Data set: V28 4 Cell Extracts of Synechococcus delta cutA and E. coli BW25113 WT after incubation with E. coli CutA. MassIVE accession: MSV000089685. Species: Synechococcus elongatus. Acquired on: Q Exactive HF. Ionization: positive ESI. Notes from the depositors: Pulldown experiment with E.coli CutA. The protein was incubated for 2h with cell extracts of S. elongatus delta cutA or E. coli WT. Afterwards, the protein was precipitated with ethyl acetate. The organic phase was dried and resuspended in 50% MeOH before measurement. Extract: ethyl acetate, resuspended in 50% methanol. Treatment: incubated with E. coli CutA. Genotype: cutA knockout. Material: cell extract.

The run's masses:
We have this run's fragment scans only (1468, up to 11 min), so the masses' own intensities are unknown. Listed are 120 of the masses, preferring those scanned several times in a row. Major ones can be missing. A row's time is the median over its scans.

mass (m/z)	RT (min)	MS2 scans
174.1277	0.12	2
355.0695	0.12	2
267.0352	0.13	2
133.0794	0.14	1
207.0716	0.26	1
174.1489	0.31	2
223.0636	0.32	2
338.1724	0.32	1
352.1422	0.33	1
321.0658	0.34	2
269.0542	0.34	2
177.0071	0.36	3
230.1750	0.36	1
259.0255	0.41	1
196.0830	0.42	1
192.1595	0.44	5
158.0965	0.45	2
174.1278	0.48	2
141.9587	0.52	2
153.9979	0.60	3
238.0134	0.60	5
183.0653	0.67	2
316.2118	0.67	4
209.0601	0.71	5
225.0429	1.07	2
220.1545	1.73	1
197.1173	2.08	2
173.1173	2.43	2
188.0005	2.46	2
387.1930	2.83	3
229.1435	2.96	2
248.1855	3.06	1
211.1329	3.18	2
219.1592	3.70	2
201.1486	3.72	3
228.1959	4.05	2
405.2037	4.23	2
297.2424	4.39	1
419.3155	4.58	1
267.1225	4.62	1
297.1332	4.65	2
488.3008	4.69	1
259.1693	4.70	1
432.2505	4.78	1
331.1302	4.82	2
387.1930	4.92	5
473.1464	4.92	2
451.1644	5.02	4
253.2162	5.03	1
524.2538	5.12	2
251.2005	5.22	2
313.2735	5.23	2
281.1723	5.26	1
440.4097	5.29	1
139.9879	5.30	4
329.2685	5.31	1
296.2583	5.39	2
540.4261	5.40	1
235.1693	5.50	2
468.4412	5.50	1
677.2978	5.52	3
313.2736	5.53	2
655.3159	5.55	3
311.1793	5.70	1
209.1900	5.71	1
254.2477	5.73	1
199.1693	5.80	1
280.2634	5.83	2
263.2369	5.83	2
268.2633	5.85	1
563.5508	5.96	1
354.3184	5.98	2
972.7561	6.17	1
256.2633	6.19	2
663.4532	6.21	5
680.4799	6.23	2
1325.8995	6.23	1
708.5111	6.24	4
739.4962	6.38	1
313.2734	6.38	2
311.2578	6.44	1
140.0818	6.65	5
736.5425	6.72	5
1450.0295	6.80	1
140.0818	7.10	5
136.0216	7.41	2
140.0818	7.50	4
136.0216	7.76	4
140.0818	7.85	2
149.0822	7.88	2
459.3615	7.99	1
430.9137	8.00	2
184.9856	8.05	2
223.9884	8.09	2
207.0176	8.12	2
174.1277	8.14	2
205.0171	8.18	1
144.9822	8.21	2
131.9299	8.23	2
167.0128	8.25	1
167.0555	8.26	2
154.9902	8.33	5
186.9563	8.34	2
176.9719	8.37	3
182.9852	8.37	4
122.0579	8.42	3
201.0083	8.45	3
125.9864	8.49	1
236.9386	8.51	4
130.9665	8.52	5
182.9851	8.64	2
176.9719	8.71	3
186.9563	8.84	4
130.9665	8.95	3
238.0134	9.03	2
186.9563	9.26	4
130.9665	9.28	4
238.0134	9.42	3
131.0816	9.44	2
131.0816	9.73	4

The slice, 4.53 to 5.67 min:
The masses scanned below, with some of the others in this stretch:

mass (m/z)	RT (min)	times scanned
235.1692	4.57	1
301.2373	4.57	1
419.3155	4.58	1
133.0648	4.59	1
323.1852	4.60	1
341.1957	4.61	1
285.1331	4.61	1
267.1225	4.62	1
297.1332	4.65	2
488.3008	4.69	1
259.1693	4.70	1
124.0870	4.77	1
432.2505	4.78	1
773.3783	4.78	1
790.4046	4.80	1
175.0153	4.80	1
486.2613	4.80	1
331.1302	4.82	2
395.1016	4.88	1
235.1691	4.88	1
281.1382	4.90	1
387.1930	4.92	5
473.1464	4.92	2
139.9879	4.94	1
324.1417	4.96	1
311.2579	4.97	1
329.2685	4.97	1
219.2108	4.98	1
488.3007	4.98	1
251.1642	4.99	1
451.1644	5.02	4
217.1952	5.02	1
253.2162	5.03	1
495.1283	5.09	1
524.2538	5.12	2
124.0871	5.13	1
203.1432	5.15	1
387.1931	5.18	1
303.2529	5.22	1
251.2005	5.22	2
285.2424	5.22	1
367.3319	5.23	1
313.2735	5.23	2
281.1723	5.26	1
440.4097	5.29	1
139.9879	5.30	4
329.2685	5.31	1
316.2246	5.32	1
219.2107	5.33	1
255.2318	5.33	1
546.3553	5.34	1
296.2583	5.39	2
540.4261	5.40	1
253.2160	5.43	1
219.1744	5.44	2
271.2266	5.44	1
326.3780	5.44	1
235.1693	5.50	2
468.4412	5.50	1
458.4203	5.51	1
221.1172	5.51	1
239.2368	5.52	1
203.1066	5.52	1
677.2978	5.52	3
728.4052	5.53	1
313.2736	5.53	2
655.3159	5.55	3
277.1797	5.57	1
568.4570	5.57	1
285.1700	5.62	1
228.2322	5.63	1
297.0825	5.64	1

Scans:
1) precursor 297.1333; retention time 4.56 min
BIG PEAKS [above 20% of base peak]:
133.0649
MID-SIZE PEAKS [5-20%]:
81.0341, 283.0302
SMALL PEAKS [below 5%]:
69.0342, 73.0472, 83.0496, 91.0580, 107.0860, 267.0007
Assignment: Ion C15H21O6+, likely [M+H]+ of C15H20O6; structure open. Estimated probability 0.93. Likely class: Benzene and substituted derivatives.
Peak formulas, by exact mass: 133.0649 = C9H9O+; 81.0341 = C5H5O+

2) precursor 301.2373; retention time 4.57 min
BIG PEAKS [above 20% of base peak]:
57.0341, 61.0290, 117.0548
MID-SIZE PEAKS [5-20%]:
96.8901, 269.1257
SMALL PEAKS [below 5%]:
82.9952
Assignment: Ion C17H33O4+, likely [M+H]+ of C17H32O4; structure open. Estimated probability 0.94.
Ranked candidates for C17H32O4 [M+H]+: 12% CCCCCCCCCCCC1OCC2OCC(O)C2O1; 4% CCCCCCCCCCCC1OCC(COC(C)=O)O1 (in silico); 84% none of these
Peak formulas, by exact mass: 117.0548 = C5H9O3+; 61.0290 = C2H5O2+; 57.0341 = C3H5O+

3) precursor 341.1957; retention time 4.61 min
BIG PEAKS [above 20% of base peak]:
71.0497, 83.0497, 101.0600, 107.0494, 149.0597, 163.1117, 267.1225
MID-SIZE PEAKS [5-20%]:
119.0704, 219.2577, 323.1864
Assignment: Ion C18H29O6+, likely [M+H]+ of C18H28O6; structure open. Estimated probability 1.00. Likely class: Benzene and substituted derivatives.
Ranked candidates for C18H28O6 [M+H]+: 21% CC(C)(C)c1cc(CCC(=O)OCC(CO)(CO)CO)ccc1O (in silico); 79% none of these
Peak formulas, by exact mass: 323.1864 = C18H27O5+; 267.1225 = C14H19O5+; 163.1117 = C11H15O+; 149.0597 = C9H9O2+; 119.0704 = C5H11O3+; 107.0494 = C7H7O+; 101.0600 = C5H9O2+; 83.0497 = C5H7O+; 71.0497 = C4H7O+

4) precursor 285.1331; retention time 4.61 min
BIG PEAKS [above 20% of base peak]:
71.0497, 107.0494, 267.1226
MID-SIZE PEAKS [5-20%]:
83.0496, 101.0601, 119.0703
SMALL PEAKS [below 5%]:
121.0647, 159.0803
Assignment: Ion C14H21O6+, likely [M+H]+ of C14H20O6; structure open. Estimated probability 1.00. Likely class: Fatty Acyls.
Ranked candidates for C14H20O6 [M+H]+: 18% O=C(CCc1ccc(O)cc1)OCC(CO)(CO)CO (in silico); 82% none of these
Peak formulas, by exact mass: 267.1226 = C14H19O5+; 121.0647 = C8H9O+; 119.0703 = C5H11O3+; 107.0494 = C7H7O+; 101.0601 = C5H9O2+; 83.0496 = C5H7O+; 71.0497 = C4H7O+

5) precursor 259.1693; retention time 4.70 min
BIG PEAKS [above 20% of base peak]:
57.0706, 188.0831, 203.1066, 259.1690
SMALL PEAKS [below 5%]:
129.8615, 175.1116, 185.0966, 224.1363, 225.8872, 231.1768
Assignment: Ion formula C17H23O2+; adduct and structure open. Estimated probability 0.99.
Peak formulas, by exact mass: 259.1690 = C17H23O2+ (precursor); 203.1066 = C13H15O2+; 188.0831 = C12H12O2+•; 185.0966 = C13H13O+; 175.1116 = C12H15O+; 57.0706 = C4H9+

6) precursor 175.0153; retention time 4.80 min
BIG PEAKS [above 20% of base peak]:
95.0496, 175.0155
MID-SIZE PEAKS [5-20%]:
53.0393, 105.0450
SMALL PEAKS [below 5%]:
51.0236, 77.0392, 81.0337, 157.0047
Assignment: [M+H]+ of Phenylphosphoric acid (C6H7O4P); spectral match. O=P(O)(O)Oc1ccccc1 Stereochemistry is not determined. (Organic acids and derivatives / Organic phosphoric acids and derivatives).
Peak formulas, by exact mass: 175.0155 = C6H8O4P+ (precursor); 157.0047 = C6H6O3P+; 95.0496 = C6H7O+ from *Oc1ccccc1; 77.0392 = C6H5+ phenyl; 53.0393 = C4H5+

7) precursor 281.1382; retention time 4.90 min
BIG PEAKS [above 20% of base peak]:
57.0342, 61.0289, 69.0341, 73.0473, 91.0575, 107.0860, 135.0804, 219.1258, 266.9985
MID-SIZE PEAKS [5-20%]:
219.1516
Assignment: Ion formula C15H21O5+; adduct and structure open. Estimated probability 0.99.
Ranked candidates: 8% Cc1ccc(C2OC(CO)C(O)C(C(O)CO)O2)cc1C as [M+H-H2O]+; 4% Cc1ccc(C2OCC3OCC(O)C(O)C3O2)cc1C as [M+H]+ (in silico); 88% none of these
Peak formulas, by exact mass: 135.0804 = C9H11O+; 107.0860 = C8H11+; 69.0341 = C4H5O+; 61.0289 = C2H5O2+; 57.0342 = C3H5O+

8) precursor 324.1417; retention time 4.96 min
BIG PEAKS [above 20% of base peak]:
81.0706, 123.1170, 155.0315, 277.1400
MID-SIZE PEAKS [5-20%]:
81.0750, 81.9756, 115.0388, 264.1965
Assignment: Ion C14H23NNaO6+, likely [M+Na]+ of C14H23NO6; structure open. Estimated probability 0.96. Likely class: Fatty Acyls.
Peak formulas, by exact mass: 155.0315 = C5H8NaO4+; 123.1170 = C9H15+; 115.0388 = C5H7O3+; 81.0706 = C6H9+

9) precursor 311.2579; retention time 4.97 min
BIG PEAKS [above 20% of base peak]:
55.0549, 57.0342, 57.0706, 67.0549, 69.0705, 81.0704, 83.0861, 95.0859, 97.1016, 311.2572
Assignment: Ion formula C19H35O3+; adduct and structure open. Estimated probability 1.00. Likely class: Glycerolipids.
Peak formulas, by exact mass: 311.2572 = C19H35O3+ (precursor); 97.1016 = C7H13+; 95.0859 = C7H11+; 83.0861 = C6H11+; 81.0704 = C6H9+; 69.0705 = C5H9+; 67.0549 = C5H7+; 57.0706 = C4H9+; 57.0342 = C3H5O+; 55.0549 = C4H7+

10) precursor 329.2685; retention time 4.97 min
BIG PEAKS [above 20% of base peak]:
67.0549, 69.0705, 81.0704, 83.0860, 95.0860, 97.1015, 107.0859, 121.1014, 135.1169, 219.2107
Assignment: [M+H]+ of MG 16:1, C19H36O4. Estimated probability 0.98.
Peak formulas, by exact mass: 219.2107 = C16H27+; 135.1169 = C10H15+; 121.1014 = C9H13+; 107.0859 = C8H11+; 97.1015 = C7H13+; 95.0860 = C7H11+; 83.0860 = C6H11+; 81.0704 = C6H9+; 69.0705 = C5H9+; 67.0549 = C5H7+

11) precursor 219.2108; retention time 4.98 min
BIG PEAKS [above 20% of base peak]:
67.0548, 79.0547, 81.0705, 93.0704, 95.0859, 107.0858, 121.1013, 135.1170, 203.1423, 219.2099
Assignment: Ion formula C16H27+; adduct and structure open. Estimated probability 1.00.
Peak formulas, by exact mass: 219.2099 = C16H27+ (precursor); 135.1170 = C10H15+; 121.1013 = C9H13+; 107.0858 = C8H11+; 95.0859 = C7H11+; 93.0704 = C7H9+; 81.0705 = C6H9+; 79.0547 = C6H7+; 67.0548 = C5H7+

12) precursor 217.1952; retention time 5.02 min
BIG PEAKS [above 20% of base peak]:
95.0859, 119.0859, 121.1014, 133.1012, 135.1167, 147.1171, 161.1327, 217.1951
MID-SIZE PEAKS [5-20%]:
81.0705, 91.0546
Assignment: Ion formula C16H25+; adduct and structure open. Estimated probability 1.00.
Peak formulas, by exact mass: 217.1951 = C16H25+ (precursor); 161.1327 = C12H17+; 147.1171 = C11H15+; 135.1167 = C10H15+; 133.1012 = C10H13+; 121.1014 = C9H13+; 119.0859 = C9H11+; 95.0859 = C7H11+; 91.0546 = C7H7+; 81.0705 = C6H9+

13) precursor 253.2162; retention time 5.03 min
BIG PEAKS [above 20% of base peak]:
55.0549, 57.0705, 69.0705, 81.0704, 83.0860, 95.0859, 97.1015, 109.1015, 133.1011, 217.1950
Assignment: Ion formula C16H29O2+; adduct and structure open. Estimated probability 1.00. Likely class: Fatty Acyls.
Peak formulas, by exact mass: 217.1950 = C16H25+; 133.1011 = C10H13+; 109.1015 = C8H13+; 97.1015 = C7H13+; 95.0859 = C7H11+; 83.0860 = C6H11+; 81.0704 = C6H9+; 69.0705 = C5H9+; 57.0705 = C4H9+; 55.0549 = C4H7+

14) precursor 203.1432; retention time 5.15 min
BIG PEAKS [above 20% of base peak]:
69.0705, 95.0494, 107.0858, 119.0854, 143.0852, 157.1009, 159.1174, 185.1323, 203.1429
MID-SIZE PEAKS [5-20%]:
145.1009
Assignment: Ion formula C14H19O+; adduct and structure open. Estimated probability 1.00.
Peak formulas, by exact mass: 203.1429 = C14H19O+ (precursor); 185.1323 = C14H17+; 159.1174 = C12H15+; 157.1009 = C12H13+; 145.1009 = C11H13+; 143.0852 = C11H11+; 119.0854 = C9H11+; 107.0858 = C8H11+; 95.0494 = C6H7O+; 69.0705 = C5H9+

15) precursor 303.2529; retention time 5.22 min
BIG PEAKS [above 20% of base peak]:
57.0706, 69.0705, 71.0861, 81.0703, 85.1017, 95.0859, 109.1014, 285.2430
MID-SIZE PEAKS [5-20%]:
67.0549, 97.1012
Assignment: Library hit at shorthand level: MG 14:0 | C17H34O4 | [M+H]+. Branching and the place of the chain on the backbone are not determined. Compound class: monoacylglycerol.
Peak formulas, by exact mass: 285.2430 = C17H33O3+; 109.1014 = C8H13+; 97.1012 = C7H13+; 95.0859 = C7H11+; 85.1017 = C6H13+; 81.0703 = C6H9+; 71.0861 = C5H11+; 69.0705 = C5H9+; 67.0549 = C5H7+; 57.0706 = C4H9+

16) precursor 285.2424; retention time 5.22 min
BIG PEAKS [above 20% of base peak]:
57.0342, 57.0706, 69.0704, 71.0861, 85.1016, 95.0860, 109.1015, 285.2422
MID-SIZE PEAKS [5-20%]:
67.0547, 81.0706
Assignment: Comes out with scan 15, and together they fit one molecule, C17H34O4, as [M+H]+ there and [M+H-H2O]+ here. So this ion is probably C17H33O3+.
Peak formulas, by exact mass: 285.2422 = C17H33O3+ (precursor); 109.1015 = C8H13+; 95.0860 = C7H11+; 85.1016 = C6H13+; 81.0706 = C6H9+; 71.0861 = C5H11+; 69.0704 = C5H9+; 67.0547 = C5H7+; 57.0706 = C4H9+; 57.0342 = C3H5O+

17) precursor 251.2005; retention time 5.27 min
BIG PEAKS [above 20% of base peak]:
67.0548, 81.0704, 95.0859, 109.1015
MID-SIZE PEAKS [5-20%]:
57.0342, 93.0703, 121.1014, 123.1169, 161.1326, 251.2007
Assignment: Ion formula C16H27O2+; adduct and structure open. Estimated probability 1.00. Likely class: Fatty Acyls.
Peak formulas, by exact mass: 251.2007 = C16H27O2+ (precursor); 161.1326 = C12H17+; 123.1169 = C9H15+; 121.1014 = C9H13+; 109.1015 = C8H13+; 95.0859 = C7H11+; 93.0703 = C7H9+; 81.0704 = C6H9+; 67.0548 = C5H7+; 57.0342 = C3H5O+

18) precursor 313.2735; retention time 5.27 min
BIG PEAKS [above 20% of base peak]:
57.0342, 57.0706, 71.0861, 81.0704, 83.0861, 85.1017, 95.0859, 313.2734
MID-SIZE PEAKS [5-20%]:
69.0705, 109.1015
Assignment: Tentatively the lipid MG 16:0 (C19H38O4, [M+H-H2O]+). Estimated probability 0.59.
Peak formulas, by exact mass: 313.2734 = C19H37O3+ (precursor); 109.1015 = C8H13+; 95.0859 = C7H11+; 85.1017 = C6H13+; 83.0861 = C6H11+; 81.0704 = C6H9+; 71.0861 = C5H11+; 69.0705 = C5H9+; 57.0706 = C4H9+; 57.0342 = C3H5O+

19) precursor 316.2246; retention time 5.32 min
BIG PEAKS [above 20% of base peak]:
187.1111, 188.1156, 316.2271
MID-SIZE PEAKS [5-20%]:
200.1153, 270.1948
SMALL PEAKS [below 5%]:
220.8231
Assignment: Ion formula C18H31NNaO2+; adduct and structure open. Another ion of the same compound would help confirm this.

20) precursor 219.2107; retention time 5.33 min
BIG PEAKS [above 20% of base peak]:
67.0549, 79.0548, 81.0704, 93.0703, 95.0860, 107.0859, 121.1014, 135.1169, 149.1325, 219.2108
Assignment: Ion formula C16H27+; adduct and structure open. Estimated probability 1.00.
Peak formulas, by exact mass: 219.2108 = C16H27+ (precursor); 149.1325 = C11H17+; 135.1169 = C10H15+; 121.1014 = C9H13+; 107.0859 = C8H11+; 95.0860 = C7H11+; 93.0703 = C7H9+; 81.0704 = C6H9+; 79.0548 = C6H7+; 67.0549 = C5H7+

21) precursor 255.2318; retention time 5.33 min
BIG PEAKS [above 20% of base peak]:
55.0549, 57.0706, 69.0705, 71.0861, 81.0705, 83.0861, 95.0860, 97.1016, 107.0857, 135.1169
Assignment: Ion formula C16H31O2+; adduct and structure open. Estimated probability 1.00. Likely class: Fatty Acyls.
Peak formulas, by exact mass: 135.1169 = C10H15+; 107.0857 = C8H11+; 97.1016 = C7H13+; 95.0860 = C7H11+; 83.0861 = C6H11+; 81.0705 = C6H9+; 71.0861 = C5H11+; 69.0705 = C5H9+; 57.0706 = C4H9+; 55.0549 = C4H7+

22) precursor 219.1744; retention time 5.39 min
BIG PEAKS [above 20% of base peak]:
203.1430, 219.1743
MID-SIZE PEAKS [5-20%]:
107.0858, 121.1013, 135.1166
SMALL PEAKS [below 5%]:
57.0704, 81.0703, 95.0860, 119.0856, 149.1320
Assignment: Ion formula C15H23O+; adduct and structure open. Estimated probability 1.00. Likely class: Benzene and substituted derivatives.
Peak formulas, by exact mass: 219.1743 = C15H23O+ (precursor); 203.1430 = C14H19O+; 149.1320 = C11H17+; 135.1166 = C10H15+; 121.1013 = C9H13+; 119.0856 = C9H11+; 107.0858 = C8H11+; 95.0860 = C7H11+; 81.0703 = C6H9+; 57.0704 = C4H9+

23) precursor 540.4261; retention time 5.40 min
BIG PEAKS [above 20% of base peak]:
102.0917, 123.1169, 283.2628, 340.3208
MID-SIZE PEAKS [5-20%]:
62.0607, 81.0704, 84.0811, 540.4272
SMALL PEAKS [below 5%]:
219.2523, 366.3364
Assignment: Ion C31H58NO6+, likely [M+H]+ of C31H57NO6; structure open. Estimated probability 0.96. Likely class: Fatty Acyls.
Ranked candidates for C31H57NO6 [M+H]+: 23% CCCCCCCCCCCCCCCC(=O)OCCN1C(C)(C)CC(OC(=O)CCC(=O)O)CC1(C)C (in silico); 77% none of these
Peak formulas, by exact mass: 540.4272 = C31H58NO6+ (precursor); 340.3208 = C21H42NO2+; 123.1169 = C9H15+; 102.0917 = C5H12NO+; 84.0811 = C5H10N+; 81.0704 = C6H9+; 62.0607 = C2H8NO+

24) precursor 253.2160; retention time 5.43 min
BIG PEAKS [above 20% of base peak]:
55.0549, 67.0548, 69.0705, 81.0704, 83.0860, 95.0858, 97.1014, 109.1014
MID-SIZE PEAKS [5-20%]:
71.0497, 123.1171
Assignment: Ion formula C16H29O2+; adduct and structure open. Estimated probability 1.00. Likely class: Fatty Acyls.
Peak formulas, by exact mass: 123.1171 = C9H15+; 109.1014 = C8H13+; 97.1014 = C7H13+; 95.0858 = C7H11+; 83.0860 = C6H11+; 81.0704 = C6H9+; 71.0497 = C4H7O+; 69.0705 = C5H9+; 67.0548 = C5H7+; 55.0549 = C4H7+

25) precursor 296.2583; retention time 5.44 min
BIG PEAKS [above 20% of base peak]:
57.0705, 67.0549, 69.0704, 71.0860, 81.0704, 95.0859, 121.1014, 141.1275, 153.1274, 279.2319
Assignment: Ion formula C18H34NO2+; adduct and structure open. Estimated probability 1.00.
Peak formulas, by exact mass: 279.2319 = C18H31O2+; 153.1274 = C10H17O+; 141.1275 = C9H17O+; 121.1014 = C9H13+; 95.0859 = C7H11+; 81.0704 = C6H9+; 71.0860 = C5H11+; 69.0704 = C5H9+; 67.0549 = C5H7+; 57.0705 = C4H9+

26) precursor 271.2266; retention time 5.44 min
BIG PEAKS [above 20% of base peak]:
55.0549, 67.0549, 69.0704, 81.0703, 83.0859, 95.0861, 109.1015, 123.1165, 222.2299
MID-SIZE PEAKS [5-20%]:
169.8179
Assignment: Ion formula C16H31O3+; adduct and structure open. Estimated probability 0.98.
Peak formulas, by exact mass: 123.1165 = C9H15+; 109.1015 = C8H13+; 95.0861 = C7H11+; 83.0859 = C6H11+; 81.0703 = C6H9+; 69.0704 = C5H9+; 67.0549 = C5H7+; 55.0549 = C4H7+

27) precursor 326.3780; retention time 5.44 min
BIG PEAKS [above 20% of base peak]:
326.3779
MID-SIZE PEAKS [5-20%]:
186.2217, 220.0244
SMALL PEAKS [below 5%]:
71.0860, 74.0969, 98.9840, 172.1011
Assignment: Ion formula C22H48N+; adduct and structure open. Estimated probability 0.98. Likely class: Organonitrogen compounds.
Peak formulas, by exact mass: 326.3779 = C22H48N+ (precursor); 186.2217 = C12H28N+; 74.0969 = C4H12N+; 71.0860 = C5H11+

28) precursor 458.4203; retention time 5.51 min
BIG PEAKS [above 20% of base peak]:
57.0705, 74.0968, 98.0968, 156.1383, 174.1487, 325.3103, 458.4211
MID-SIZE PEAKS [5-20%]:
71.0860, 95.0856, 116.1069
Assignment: Ion formula C27H56NO4+; adduct and structure open. Estimated probability 0.98. Likely class: Fatty Acyls.
Peak formulas, by exact mass: 458.4211 = C27H56NO4+ (precursor); 325.3103 = C21H41O2+; 174.1487 = C9H20NO2+; 156.1383 = C9H18NO+; 116.1069 = C6H14NO+; 98.0968 = C6H12N+; 95.0856 = C7H11+; 74.0968 = C4H12N+; 71.0860 = C5H11+; 57.0705 = C4H9+

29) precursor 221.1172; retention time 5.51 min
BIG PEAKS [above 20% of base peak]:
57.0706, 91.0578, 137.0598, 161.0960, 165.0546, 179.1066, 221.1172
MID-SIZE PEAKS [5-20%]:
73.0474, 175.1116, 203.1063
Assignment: Ion formula C13H17O3+; adduct and structure open. Estimated probability 1.00.
Peak formulas, by exact mass: 221.1172 = C13H17O3+ (precursor); 203.1063 = C13H15O2+; 179.1066 = C11H15O2+; 175.1116 = C12H15O+; 165.0546 = C9H9O3+; 161.0960 = C11H13O+; 137.0598 = C8H9O2+; 57.0706 = C4H9+

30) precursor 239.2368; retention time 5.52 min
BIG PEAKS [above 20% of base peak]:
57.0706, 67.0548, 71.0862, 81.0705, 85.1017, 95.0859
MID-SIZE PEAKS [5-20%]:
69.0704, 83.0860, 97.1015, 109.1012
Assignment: Ion formula C16H31O+; adduct and structure open. Estimated probability 1.00. Likely class: Fatty Acyls.
Peak formulas, by exact mass: 109.1012 = C8H13+; 97.1015 = C7H13+; 95.0859 = C7H11+; 85.1017 = C6H13+; 83.0860 = C6H11+; 81.0705 = C6H9+; 71.0862 = C5H11+; 69.0704 = C5H9+; 67.0548 = C5H7+; 57.0706 = C4H9+

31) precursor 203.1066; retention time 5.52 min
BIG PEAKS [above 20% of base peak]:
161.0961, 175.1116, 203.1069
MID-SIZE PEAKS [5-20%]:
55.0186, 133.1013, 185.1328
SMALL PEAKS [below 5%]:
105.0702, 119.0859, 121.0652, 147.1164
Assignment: Ion formula C13H15O2+; adduct and structure open. Estimated probability 1.00.
Peak formulas, by exact mass: 203.1069 = C13H15O2+ (precursor); 175.1116 = C12H15O+; 161.0961 = C11H13O+; 133.1013 = C10H13+; 55.0186 = C3H3O+

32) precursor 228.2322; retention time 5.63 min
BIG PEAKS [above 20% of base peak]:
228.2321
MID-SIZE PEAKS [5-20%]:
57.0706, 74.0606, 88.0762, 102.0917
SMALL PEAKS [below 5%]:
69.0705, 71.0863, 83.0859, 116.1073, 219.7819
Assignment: [M+H]+ of C14H29NO: Tetradecanamide, CCCCCCCCCCCCCC(N)=O, or an isomer much like it. Estimated probability 0.93. Likely class: Fatty Acyls.
Peak formulas, by exact mass: 228.2321 = C14H30NO+ (precursor); 116.1073 = C6H14NO+; 102.0917 = C5H12NO+; 88.0762 = C4H10NO+; 83.0859 = C6H11+; 74.0606 = C3H8NO+; 71.0863 = C5H11+; 69.0705 = C5H9+; 57.0706 = C4H9+

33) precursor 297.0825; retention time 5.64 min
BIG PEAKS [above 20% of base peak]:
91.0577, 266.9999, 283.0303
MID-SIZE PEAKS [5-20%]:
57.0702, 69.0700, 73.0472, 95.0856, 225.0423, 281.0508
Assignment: Small ions: 95.0856 C7H11+, 69.0700 C5H9+, 57.0702 C4H9+. No confident formula. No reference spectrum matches.

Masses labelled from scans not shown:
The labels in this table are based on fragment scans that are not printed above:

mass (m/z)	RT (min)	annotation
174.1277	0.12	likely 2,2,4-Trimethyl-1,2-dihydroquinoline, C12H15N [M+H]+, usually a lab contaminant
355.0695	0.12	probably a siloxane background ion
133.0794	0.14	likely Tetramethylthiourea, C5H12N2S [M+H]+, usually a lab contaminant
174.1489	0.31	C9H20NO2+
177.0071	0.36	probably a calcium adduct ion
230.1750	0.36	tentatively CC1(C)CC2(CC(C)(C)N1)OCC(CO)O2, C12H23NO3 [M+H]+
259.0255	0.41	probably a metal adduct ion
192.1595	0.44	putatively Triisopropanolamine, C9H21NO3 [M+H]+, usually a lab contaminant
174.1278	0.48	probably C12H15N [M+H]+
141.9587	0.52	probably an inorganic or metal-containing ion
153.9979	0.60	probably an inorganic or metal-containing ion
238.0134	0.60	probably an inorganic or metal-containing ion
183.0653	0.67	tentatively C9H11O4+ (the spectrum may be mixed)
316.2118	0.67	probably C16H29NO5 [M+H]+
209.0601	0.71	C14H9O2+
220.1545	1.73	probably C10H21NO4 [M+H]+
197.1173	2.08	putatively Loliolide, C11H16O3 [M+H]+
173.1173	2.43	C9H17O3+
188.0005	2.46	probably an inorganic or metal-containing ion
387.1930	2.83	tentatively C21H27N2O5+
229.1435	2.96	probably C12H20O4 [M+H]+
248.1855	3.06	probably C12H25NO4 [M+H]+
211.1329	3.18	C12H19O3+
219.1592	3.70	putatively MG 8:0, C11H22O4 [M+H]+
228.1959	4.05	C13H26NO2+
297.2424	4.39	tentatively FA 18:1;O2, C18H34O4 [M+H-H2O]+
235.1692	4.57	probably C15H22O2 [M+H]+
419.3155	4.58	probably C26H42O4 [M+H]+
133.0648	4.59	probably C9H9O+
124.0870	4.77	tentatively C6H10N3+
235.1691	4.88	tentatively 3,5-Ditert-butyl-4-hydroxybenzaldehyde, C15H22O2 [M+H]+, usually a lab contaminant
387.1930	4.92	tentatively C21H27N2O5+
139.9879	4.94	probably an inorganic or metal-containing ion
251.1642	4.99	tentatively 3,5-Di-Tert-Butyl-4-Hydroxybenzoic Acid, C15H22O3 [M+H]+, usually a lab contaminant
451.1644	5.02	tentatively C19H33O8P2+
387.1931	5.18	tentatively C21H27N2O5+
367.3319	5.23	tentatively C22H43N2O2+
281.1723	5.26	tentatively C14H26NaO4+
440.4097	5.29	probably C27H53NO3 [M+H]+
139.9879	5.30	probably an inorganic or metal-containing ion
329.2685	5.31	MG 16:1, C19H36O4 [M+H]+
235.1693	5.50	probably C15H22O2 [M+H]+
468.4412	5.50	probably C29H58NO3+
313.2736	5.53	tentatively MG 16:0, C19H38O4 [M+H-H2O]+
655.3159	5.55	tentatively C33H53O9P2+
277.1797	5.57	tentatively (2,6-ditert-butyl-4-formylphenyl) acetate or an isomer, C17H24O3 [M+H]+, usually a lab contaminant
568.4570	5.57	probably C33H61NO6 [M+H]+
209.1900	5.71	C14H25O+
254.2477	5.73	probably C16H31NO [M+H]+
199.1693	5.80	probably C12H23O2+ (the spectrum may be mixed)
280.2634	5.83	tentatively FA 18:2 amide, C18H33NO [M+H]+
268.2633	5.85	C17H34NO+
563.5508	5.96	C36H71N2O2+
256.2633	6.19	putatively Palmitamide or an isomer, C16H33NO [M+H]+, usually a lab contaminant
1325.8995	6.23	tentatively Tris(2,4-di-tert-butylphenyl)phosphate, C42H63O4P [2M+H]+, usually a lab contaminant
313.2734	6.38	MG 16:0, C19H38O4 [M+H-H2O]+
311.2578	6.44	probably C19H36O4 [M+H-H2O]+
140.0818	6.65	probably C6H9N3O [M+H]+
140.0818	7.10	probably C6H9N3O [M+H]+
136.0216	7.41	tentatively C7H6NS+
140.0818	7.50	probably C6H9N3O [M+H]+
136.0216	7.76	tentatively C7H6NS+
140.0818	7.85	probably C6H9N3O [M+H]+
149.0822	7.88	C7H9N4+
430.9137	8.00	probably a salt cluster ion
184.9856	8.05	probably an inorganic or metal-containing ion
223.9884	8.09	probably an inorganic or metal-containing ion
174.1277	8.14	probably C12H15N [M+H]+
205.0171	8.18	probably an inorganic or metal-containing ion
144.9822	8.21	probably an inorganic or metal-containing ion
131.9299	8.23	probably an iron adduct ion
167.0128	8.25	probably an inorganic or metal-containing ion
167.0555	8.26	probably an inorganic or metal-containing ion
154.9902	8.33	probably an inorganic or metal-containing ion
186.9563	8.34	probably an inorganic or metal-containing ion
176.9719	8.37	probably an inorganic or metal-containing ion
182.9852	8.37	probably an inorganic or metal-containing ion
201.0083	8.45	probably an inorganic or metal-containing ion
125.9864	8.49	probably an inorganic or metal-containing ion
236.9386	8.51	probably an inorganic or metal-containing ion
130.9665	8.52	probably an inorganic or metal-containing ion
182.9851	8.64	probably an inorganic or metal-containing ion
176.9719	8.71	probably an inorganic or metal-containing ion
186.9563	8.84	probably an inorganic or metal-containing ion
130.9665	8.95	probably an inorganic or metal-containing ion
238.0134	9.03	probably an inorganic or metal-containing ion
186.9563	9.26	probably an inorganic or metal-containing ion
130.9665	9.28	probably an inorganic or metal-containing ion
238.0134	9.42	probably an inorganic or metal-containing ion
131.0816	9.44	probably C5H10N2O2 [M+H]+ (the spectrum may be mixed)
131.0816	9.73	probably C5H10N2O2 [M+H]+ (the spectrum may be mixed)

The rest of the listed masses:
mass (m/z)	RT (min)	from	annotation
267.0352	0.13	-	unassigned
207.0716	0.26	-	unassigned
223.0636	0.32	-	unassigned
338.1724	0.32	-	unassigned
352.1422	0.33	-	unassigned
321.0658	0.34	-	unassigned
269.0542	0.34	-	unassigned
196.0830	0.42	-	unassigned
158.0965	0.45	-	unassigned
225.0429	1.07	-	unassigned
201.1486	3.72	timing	probably [M+H-H2O]+ of the molecule that gives 219.1592 (putatively MG 8:0)
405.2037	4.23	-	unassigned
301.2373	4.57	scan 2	probably C17H32O4 [M+H]+
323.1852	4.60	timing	probably [M+H-H2O]+ of the molecule that gives 341.1957 (C18H28O6)
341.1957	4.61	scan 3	probably C18H28O6 [M+H]+
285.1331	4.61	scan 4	probably C14H20O6 [M+H]+
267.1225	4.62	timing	probably [M+H-H2O]+ of the molecule that gives 285.1331 (C14H20O6)
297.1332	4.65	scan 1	probably C15H20O6 [M+H]+
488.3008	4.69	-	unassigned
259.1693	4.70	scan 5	C17H23O2+
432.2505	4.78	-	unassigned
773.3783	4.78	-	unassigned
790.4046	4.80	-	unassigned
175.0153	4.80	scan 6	putatively Phenylphosphoric acid, C6H7O4P [M+H]+
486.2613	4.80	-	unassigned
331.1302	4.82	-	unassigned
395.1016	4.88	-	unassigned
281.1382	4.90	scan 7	C15H21O5+
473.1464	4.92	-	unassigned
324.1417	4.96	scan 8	probably C14H23NO6 [M+Na]+
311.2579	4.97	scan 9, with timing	probably [M+H-H2O]+ of the molecule that gives 329.2685 (MG 16:1)
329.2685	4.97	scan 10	MG 16:1, C19H36O4 [M+H]+
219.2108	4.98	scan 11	C16H27+
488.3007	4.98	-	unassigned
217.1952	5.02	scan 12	C16H25+
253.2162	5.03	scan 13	C16H29O2+
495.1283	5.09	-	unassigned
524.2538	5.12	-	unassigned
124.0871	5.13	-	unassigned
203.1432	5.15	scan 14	C14H19O+
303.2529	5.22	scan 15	putatively MG 14:0, C17H34O4 [M+H]+
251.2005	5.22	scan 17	C16H27O2+
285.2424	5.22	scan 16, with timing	probably [M+H-H2O]+ of the molecule that gives 303.2529 (putatively MG 14:0)
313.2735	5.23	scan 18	tentatively MG 16:0, C19H38O4 [M+H-H2O]+
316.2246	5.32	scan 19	probably C18H31NNaO2+
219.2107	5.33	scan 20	C16H27+
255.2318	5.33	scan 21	C16H31O2+
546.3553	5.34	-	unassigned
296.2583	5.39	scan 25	C18H34NO2+
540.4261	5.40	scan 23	probably C31H57NO6 [M+H]+
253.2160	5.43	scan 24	C16H29O2+
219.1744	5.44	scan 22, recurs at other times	C15H23O+ (perhaps background, or a peak's tail)
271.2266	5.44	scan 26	C16H31O3+
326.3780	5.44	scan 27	C22H48N+
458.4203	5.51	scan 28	C27H56NO4+
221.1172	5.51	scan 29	C13H17O3+
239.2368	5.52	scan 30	C16H31O+
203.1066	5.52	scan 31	C13H15O2+
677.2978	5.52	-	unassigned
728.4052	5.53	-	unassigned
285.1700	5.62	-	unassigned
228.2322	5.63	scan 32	Tetradecanamide or an isomer, C14H29NO [M+H]+, usually a lab contaminant
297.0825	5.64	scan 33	unassigned
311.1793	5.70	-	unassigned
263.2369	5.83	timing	probably [M+H-NH3]+ of the molecule that gives 280.2634 (tentatively FA 18:2 amide)
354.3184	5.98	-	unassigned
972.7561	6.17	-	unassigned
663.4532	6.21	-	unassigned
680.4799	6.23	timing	probably [M+NH4]+ of the molecule that gives 1325.8995 (tentatively Tris(2,4-di-tert-butylphenyl)phosphate), usually a lab contaminant
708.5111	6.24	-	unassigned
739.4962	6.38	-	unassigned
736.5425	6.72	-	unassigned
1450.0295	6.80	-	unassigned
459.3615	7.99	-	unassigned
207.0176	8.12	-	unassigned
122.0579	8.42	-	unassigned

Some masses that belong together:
- At 3.70 min, 2 masses probably come from one molecule, putatively MG 8:0 (C11H22O4): 219.1592 [M+H]+ and 201.1486 [M+H-H2O]+.
- At 4.61 min, 2 masses probably come from one molecule, C18H28O6: 341.1957 [M+H]+ and 323.1852 [M+H-H2O]+.
- At 4.61 min, 2 masses probably come from one molecule, C14H20O6: 285.1331 [M+H]+ and 267.1225 [M+H-H2O]+.
- At 4.97 min, 2 masses probably come from one molecule, MG 16:1 (C19H36O4): 329.2685 [M+H]+ and 311.2579 [M+H-H2O]+.
- At 5.22 min, 2 masses probably come from one molecule, putatively MG 14:0 (C17H34O4): 303.2529 [M+H]+ and 285.2424 [M+H-H2O]+.
- At 5.83 min, 2 masses probably come from one molecule, tentatively FA 18:2 amide (C18H33NO): 280.2634 [M+H]+ and 263.2369 [M+H-NH3]+.
- At 6.23 min, 2 masses probably come from one molecule, tentatively Tris(2,4-di-tert-butylphenyl)phosphate (C42H63O4P), usually a lab contaminant: 1325.8995 [2M+H]+ and 680.4799 [M+NH4]+.